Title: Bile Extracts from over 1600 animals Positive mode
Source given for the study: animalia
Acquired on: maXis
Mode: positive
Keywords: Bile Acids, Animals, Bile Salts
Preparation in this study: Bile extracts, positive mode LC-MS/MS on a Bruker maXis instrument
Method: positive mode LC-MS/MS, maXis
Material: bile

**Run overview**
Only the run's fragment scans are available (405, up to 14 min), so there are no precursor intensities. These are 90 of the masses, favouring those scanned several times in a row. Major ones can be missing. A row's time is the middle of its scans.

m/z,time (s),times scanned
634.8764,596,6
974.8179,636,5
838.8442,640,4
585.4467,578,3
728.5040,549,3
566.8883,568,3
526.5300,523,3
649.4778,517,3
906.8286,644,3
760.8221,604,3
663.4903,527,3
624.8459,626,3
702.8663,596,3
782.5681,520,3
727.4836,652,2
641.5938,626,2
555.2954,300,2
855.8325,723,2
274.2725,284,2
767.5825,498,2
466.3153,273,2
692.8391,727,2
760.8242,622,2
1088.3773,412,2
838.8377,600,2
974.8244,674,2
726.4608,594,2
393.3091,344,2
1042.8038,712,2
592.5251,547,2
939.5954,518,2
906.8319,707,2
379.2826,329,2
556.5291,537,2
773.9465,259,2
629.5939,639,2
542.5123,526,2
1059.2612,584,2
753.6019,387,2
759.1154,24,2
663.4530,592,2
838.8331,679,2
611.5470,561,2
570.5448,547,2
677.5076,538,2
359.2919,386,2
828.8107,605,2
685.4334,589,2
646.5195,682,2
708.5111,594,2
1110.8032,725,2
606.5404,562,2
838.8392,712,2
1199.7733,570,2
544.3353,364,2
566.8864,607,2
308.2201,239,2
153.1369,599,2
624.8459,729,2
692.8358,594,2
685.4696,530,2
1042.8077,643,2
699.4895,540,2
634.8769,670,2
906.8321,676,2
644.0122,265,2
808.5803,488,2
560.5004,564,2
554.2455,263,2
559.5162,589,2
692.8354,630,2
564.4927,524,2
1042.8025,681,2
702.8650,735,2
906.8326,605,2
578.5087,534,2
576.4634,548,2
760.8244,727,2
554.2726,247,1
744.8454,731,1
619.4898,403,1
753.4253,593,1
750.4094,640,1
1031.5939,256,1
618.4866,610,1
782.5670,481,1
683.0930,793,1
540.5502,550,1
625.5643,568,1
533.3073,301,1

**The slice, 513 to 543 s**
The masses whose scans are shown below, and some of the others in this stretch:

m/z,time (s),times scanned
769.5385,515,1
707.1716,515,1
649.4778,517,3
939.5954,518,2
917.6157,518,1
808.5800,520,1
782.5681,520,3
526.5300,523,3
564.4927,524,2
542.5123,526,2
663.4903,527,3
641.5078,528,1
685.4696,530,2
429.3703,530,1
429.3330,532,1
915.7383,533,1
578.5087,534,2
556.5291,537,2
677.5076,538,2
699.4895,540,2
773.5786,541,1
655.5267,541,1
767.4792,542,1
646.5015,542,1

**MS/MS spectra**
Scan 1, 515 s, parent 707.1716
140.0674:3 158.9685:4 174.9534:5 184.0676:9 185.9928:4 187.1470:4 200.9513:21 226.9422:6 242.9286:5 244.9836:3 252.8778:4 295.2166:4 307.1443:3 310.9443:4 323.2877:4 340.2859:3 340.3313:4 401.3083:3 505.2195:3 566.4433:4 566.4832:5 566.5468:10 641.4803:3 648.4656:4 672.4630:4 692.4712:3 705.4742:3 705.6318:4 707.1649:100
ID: Reads as siloxane background ion. A better scan would help confirm this.

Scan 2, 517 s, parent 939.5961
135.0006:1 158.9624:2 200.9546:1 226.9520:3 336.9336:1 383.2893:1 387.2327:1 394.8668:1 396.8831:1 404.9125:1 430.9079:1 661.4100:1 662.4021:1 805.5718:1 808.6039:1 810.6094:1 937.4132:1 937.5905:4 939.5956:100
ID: Tentative composition C51H88O13P+. A better scan would help confirm this.

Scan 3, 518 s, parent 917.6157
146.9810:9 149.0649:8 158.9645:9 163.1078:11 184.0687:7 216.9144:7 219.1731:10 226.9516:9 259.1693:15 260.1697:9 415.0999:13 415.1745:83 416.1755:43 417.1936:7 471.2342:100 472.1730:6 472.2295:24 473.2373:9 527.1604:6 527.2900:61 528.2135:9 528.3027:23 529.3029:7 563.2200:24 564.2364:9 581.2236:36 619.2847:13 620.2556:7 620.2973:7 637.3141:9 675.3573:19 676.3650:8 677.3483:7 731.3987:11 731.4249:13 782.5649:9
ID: Tentatively CC(C)(C)c1cc(CCC(=O)OCC(CO)(COC(=O)CCc2cc(C(C)(C)C)c(O)c(C(C)(C)C)c2)COC(=O)CCc2cc(C(C)(C)C)c(O)c(C(C)(C)C)c2)cc(C(C)(C)C)c1O (C56H84O10, [M+H]+). A better scan would help confirm this.
Ranked candidates for C56H84O10 [M+H]+: CC(C)(C)c1cc(CCC(=O)OCC(CO)(COC(=O)CCc2cc(C(C)(C)C)c(O)c(C(C)(C)C)c2)COC(=O)CCc2cc(C(C)(C)C)c(O)c(C(C)(C)C)c2)cc(C(C)(C)C)c1O: 68%; none of these: 32%
Peak formulas, by exact mass: 675.3573 = C40H51O9+; 619.2847 = C36H43O9+; 529.3029 = C27H45O10+; 417.1936 = C23H29O7+; 415.1745 = C23H27O7+; 415.0999 = C21H19O9+; 259.1693 = C17H23O2+; 219.1731 = C15H23O+

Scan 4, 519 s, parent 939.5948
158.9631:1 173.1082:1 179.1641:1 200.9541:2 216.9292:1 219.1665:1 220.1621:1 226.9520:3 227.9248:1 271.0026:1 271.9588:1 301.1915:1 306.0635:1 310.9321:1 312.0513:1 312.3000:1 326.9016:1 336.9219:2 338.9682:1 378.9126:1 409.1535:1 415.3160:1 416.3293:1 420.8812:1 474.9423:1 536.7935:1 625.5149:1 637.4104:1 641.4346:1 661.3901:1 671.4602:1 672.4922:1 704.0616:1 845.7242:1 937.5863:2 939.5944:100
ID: Comes out with scan 3, and together they fit one molecule, C56H84O10, as [M+H]+ there and [M+Na]+ here. From this scan alone: Tentative composition C51H88O13P+. A better scan would help confirm this.

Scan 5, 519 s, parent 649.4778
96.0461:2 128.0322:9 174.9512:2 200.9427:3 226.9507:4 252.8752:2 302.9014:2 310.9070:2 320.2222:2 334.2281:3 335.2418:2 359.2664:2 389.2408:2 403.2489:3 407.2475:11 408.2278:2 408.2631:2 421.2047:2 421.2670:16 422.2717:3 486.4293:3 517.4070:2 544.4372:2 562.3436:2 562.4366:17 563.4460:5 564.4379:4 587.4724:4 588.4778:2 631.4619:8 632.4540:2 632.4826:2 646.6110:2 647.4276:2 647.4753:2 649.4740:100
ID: Tentative composition C37H68NaO7+. The selected precursor is its M+2 isotope peak.

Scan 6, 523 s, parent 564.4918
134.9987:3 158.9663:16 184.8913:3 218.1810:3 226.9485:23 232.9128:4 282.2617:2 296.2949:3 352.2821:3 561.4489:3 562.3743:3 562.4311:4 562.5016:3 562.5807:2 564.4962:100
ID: Tentative composition C33H67NNaO4+. This ion alone may not settle the call.

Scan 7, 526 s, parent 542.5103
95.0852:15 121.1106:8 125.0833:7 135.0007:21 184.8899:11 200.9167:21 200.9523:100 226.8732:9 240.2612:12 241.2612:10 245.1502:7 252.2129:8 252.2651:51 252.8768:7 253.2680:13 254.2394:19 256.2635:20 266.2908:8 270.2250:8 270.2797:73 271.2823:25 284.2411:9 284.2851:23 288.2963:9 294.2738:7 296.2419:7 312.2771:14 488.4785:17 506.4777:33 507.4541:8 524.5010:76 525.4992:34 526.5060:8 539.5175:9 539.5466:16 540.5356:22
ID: Tentative composition C33H68NO4+. Much of the strong signal is not assigned to this ion.

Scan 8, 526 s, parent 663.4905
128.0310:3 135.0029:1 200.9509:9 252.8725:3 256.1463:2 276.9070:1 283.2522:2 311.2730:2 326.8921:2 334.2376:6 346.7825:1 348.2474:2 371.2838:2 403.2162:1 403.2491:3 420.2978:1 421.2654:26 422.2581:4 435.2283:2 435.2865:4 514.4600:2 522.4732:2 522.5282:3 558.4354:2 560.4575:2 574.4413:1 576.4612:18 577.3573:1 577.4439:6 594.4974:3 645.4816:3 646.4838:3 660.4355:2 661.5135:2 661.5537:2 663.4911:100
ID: Tentative composition C36H68N2NaO7+.
Ranked candidates for C36H68N2O7 [M+Na]+: CC(C)CCCCCCCCCCCC(=O)OC(CCCCCCCCCCC(C)C)CC(=O)NCC(=O)NC(CO)C(=O)O: 40%; Topostin D (D640), CCCCCCCCCCCCCC(CC(=O)NCC(=O)NC(CO)C(=O)O)OC(=O)CCCCCCCCCCCC(C)C: 5%; none of these: 55%
Peak formulas, by exact mass: 663.4911 = C36H68N2NaO7+ precursor; 645.4816 = C36H66N2NaO6+ (H2O lost); 522.5282 = C34H68NO2+; 435.2865 = C22H40N2NaO5+; 421.2654 = C21H38N2NaO5+; 420.2978 = C21H42NO7+; 371.2838 = C18H40N2NaO4+; 348.2474 = C19H35NNaO3+; 135.0029 = C2H3N2O5+; 128.0310 = C3H7NNaO3+

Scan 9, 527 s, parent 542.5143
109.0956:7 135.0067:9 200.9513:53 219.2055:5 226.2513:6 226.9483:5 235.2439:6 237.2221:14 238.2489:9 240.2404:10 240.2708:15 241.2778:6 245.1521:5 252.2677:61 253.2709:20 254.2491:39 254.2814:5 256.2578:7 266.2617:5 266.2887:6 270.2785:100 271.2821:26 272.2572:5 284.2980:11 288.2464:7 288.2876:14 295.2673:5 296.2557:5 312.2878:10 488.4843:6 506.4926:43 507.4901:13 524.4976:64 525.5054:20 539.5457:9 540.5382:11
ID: C33H68NO4+; most likely C33H67NO4 as [M+H]+. No structure assigned. A better scan would help confirm this.
Peak formulas, by exact mass: 506.4926 = C33H64NO2+ (2 H2O lost); 488.4843 = C33H62NO+ (3 H2O lost); 312.2878 = C19H38NO2+; 296.2557 = C18H34NO2+; 288.2876 = C17H38NO2+; 272.2572 = C16H34NO2+; 270.2785 = C17H36NO+; 254.2814 = C17H36N+; 254.2491 = C16H32NO+; 252.2677 = C17H34N+; 237.2221 = C16H29O+; 235.2439 = C17H31+; 226.2513 = C15H32N+

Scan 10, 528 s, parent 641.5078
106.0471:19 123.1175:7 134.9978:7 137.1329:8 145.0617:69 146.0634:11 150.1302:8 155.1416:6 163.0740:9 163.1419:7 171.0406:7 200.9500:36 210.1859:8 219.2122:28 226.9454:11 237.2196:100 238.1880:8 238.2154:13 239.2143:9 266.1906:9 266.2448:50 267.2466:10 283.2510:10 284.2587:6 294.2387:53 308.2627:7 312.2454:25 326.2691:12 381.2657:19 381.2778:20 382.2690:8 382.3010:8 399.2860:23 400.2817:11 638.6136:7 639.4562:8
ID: C36H69N2O7+; most likely C36H68N2O7 as [M+H]+. No structure assigned.
Ranked candidates for C36H68N2O7 [M+H]+: CC(C)CCCCCCCCCCCC(=O)OC(CCCCCCCCCCC(C)C)CC(=O)NCC(=O)NC(CO)C(=O)O: 9%; Topostin D (D640), CCCCCCCCCCCCCC(CC(=O)NCC(=O)NC(CO)C(=O)O)OC(=O)CCCCCCCCCCCC(C)C: 9%; NAGlySer 15:0/16:0, CCCCCCCCCCCCCCC(=O)OC(CCCCCCCC)CCCCCCC(=O)NCC(=O)NC(CO)C(=O)O: 5%; none of these: 77%
Peak formulas, by exact mass: 399.2860 = C21H39N2O5+; 381.2778 = C21H37N2O4+; 381.2657 = C22H37O5+; 326.2691 = C19H36NO3+; 284.2587 = C17H34NO2+; 266.1906 = C19H24N+; 238.2154 = C15H28NO+; 237.2196 = C16H29O+; 219.2122 = C16H27+; 210.1859 = C13H24NO+; 171.0406 = C6H7N2O4+; 163.0740 = C10H11O2+; 155.1416 = C10H19O+; 145.0617 = C5H9N2O3+; 137.1329 = C10H17+; 123.1175 = C9H15+

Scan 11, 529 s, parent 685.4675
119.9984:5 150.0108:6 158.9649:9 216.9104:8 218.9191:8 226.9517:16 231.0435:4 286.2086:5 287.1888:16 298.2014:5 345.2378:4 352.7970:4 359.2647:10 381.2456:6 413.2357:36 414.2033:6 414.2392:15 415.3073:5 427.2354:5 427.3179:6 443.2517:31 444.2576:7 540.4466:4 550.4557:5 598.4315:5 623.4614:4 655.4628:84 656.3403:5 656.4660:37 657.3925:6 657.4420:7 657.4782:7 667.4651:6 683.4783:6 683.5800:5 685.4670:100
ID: Appears at about the same time as scan 10, and the two masses fit one molecule, C36H68N2O7, as [M+H]+ there and [M+2Na-H]+ here. Going by this scan only: Tentative composition C39H66NaO8+. A better scan would help confirm this.

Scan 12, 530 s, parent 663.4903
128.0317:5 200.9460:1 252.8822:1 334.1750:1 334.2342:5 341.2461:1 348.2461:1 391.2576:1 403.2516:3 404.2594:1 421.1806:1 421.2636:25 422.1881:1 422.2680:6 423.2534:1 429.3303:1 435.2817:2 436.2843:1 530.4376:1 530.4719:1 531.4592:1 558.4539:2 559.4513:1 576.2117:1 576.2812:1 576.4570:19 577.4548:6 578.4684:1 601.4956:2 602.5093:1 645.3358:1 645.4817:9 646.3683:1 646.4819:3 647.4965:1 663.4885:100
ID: Appears at about the same time as scan 10, and together they fit one molecule, C36H68N2O7, as [M+H]+ there and [M+Na]+ here. Tentatively Topostin D (D640), CCCCCCCCCCCCCC(CC(=O)NCC(=O)NC(CO)C(=O)O)OC(=O)CCCCCCCCCCCC(C)C or a related isomer (C36H68N2O7, [M+Na]+).
Peak formulas, by exact mass: 663.4885 = C36H68N2NaO7+ precursor; 645.4817 = C36H66N2NaO6+ (H2O lost); 601.4956 = C35H66N2NaO4+ (CH2O3 lost); 558.4539 = C35H60NO4+; 530.4719 = C31H64NO5+; 435.2817 = C22H40N2NaO5+; 421.2636 = C21H38N2NaO5+; 128.0317 = C3H7NNaO3+

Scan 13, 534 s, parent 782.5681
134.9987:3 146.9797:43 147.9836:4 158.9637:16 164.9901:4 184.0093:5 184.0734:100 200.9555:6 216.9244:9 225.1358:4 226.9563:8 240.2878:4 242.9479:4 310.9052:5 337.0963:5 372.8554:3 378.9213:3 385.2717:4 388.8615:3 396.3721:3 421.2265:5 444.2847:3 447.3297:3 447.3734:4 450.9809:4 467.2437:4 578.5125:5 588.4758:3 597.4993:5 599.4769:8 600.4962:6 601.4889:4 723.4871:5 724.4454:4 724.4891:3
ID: Likely the lipid PC 36:4 (C44H80NO8P, [M+H]+).
Peak formulas, by exact mass: 600.4962 = C38H66NO4+; 578.5125 = C36H68NO4+; 337.0963 = C20H18O3P+; 184.0734 = C5H15NO4P+

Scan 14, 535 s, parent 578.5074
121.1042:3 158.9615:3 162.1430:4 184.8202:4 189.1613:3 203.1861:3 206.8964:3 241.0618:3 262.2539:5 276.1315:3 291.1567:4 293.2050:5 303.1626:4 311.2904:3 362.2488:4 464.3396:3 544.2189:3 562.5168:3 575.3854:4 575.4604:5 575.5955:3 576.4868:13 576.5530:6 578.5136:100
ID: Ion formula C34H69NNaO4+; adduct and structure open. This ion alone may not settle the call.

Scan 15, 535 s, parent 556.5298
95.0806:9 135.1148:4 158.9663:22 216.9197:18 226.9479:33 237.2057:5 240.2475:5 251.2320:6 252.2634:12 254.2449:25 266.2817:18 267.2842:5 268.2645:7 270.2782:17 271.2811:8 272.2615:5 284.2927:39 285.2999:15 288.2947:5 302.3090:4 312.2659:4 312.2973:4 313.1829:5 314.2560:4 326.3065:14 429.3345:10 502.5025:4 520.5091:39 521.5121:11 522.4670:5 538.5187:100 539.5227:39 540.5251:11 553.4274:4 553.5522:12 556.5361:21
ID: Likely the lipid Cer 34:0;O3 (C34H69NO4, [M+H]+).
Peak formulas, by exact mass: 538.5187 = C34H68NO3+ (H2O lost); 520.5091 = C34H66NO2+ (2 H2O lost); 326.3065 = C20H40NO2+; 284.2927 = C18H38NO+; 270.2782 = C17H36NO+; 268.2645 = C17H34NO+; 266.2817 = C18H36N+

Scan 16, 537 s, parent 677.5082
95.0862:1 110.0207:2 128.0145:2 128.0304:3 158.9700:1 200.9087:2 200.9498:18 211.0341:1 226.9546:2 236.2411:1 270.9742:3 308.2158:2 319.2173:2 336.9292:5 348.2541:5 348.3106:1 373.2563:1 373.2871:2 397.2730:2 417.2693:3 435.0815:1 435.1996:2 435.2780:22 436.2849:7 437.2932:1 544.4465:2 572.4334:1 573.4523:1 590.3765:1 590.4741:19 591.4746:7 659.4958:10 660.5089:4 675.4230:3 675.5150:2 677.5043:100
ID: C37H70N2NaO7+; most likely C37H70N2O7 as [M+Na]+. No structure assigned.
Ranked candidates for C37H70N2O7 [M+Na]+: CC(C)CCCCCCCCCCCC(=O)OC(CCCCCCCCCCCC(C)C)CC(=O)NCC(=O)NC(CO)C(=O)O: 45%; NAGlySer 15:0/17:0, CCCCCCCCCCCCCCC(=O)OC(CCCCCCCC)CCCCCCCC(=O)NCC(=O)NC(CO)C(=O)O: 14%; CCCC(C)CCCCCCCCCC(CC(=O)NCC(=O)NC(CO)C(=O)O)OC(=O)CCCCCCCCCCCC(C)C: 4%; none of these: 37%
Peak formulas, by exact mass: 677.5043 = C37H70N2NaO7+ precursor; 659.4958 = C37H68N2NaO6+ (H2O lost); 572.4334 = C35H58NO5+; 437.2932 = C25H41O6+; 435.2780 = C22H40N2NaO5+; 348.3106 = C19H42NO4+; 348.2541 = C21H34NO3+; 319.2173 = C22H27N2+; 128.0304 = C3H7NNaO3+; 110.0207 = C3H5NNaO2+; 95.0862 = C7H11+

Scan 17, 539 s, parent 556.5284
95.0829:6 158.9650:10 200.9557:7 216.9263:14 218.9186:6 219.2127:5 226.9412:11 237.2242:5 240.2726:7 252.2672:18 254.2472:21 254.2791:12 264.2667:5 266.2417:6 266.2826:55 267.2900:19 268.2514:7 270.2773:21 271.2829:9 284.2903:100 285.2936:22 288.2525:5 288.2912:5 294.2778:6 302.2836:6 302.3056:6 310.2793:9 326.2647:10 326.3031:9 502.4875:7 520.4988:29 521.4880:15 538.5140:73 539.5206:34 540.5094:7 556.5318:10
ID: Ion formula C34H70NO4+; adduct and structure open.

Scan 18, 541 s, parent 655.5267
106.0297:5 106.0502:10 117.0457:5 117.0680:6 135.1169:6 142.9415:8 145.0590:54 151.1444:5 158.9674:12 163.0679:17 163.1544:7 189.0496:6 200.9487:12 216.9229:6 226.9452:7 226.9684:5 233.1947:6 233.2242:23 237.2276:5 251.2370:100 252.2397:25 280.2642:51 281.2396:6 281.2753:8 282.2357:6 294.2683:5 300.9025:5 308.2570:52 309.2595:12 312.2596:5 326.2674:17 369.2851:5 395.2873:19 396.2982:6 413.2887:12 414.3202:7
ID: Appears at about the same time as scan 16, and the two masses fit one molecule, C37H70N2O7, as [M+Na]+ there and [M+H]+ here. Tentatively NAGlySer 15:0/17:0, CCCCCCCCCCCCCCC(=O)OC(CCCCCCCC)CCCCCCCC(=O)NCC(=O)NC(CO)C(=O)O or a related isomer (C37H70N2O7, [M+H]+). A better scan would help confirm this.
Ranked candidates for C37H70N2O7 [M+H]+: NAGlySer 15:0/17:0, CCCCCCCCCCCCCCC(=O)OC(CCCCCCCC)CCCCCCCC(=O)NCC(=O)NC(CO)C(=O)O: 17%; CC(C)CCCCCCCCCCCC(=O)OC(CCCCCCCCCCCC(C)C)CC(=O)NCC(=O)NC(CO)C(=O)O: 17%; CCCC(C)CCCCCCCCCC(CC(=O)NCC(=O)NC(CO)C(=O)O)OC(=O)CCCCCCCCCCCC(C)C: 3%; none of these: 63%
Peak formulas, by exact mass: 414.3202 = C23H44NO5+; 413.2887 = C23H41O6+; 326.2674 = C19H36NO3+; 308.2570 = C19H34NO2+; 280.2642 = C18H34NO+; 251.2370 = C17H31O+; 189.0496 = C6H9N2O5+; 145.0590 = C5H9N2O3+; 135.1169 = C10H15+; 117.0457 = C7H5N2+; 106.0502 = C3H8NO3+; 106.0297 = C6H4NO+

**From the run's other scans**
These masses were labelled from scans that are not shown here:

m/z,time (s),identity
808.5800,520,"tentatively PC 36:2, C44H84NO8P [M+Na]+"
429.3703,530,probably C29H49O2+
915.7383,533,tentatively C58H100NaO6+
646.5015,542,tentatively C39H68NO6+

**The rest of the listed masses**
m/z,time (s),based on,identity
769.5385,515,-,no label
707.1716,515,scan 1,probably a siloxane background ion
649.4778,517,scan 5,perhaps an isotope peak of C37H68NaO7+
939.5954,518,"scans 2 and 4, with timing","tentatively C51H88O13P+, though it may just be [M+Na]+ of the molecule that gives 917.6157 (C56H84O10), usually a lab contaminant"
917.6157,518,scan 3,"tentatively CC(C)(C)c1cc(CCC(=O)OCC(CO)(COC(=O)CCc2cc(C(C)(C)C)c(O)c(C(C)(C)C)c2)COC(=O)CCc2cc(C(C)(C)C)c(O)c(C(C)(C)C)c2)cc(C(C)(C)C)c1O, C56H84O10 [M+H]+, usually a lab contaminant"
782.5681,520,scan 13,"likely PC 36:4, C44H80NO8P [M+H]+"
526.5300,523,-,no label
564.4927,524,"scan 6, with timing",probably [M+Na]+ of the molecule that gives 542.5123 (C33H67NO4)
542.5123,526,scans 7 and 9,probably C33H67NO4 [M+H]+
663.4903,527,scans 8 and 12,"tentatively Topostin D (D640) or an isomer, C36H68N2O7 [M+Na]+"
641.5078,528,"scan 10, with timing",probably [M+H]+ of the molecule that gives 663.4903 (tentatively Topostin D (D640) or an isomer)
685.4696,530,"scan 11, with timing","tentatively C39H66NaO8+, though it may just be [M+2Na-H]+ of the molecule that gives 663.4903 (tentatively Topostin D (D640) or an isomer)"
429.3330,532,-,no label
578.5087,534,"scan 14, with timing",probably [M+Na]+ of the molecule that gives 556.5291 (likely Cer 34:0;O3)
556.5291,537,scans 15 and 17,"likely Cer 34:0;O3, C34H69NO4 [M+H]+"
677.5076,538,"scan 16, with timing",probably [M+Na]+ of the molecule that gives 655.5267 (tentatively NAGlySer 15:0/17:0 or an isomer)
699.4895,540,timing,probably [M+2Na-H]+ of the molecule that gives 655.5267 (tentatively NAGlySer 15:0/17:0 or an isomer)
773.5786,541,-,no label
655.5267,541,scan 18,"tentatively NAGlySer 15:0/17:0 or an isomer, C37H70N2O7 [M+H]+"
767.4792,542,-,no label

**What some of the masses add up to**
- At 526 s, 2 masses probably come from one molecule, C33H67NO4: 542.5123 [M+H]+ and 564.4927 [M+Na]+.
- At 527 s, 2 masses probably come from one molecule, tentatively Topostin D (D640) or an isomer (C36H68N2O7): 663.4903 [M+Na]+ and 641.5078 [M+H]+.
- At 537 s, 2 masses probably come from one molecule, likely Cer 34:0;O3 (C34H69NO4): 556.5291 [M+H]+ and 578.5087 [M+Na]+.
- At 541 s, 3 masses probably come from one molecule, tentatively NAGlySer 15:0/17:0 or an isomer (C37H70N2O7): 655.5267 [M+H]+, 677.5076 [M+Na]+ and 699.4895 [M+2Na-H]+.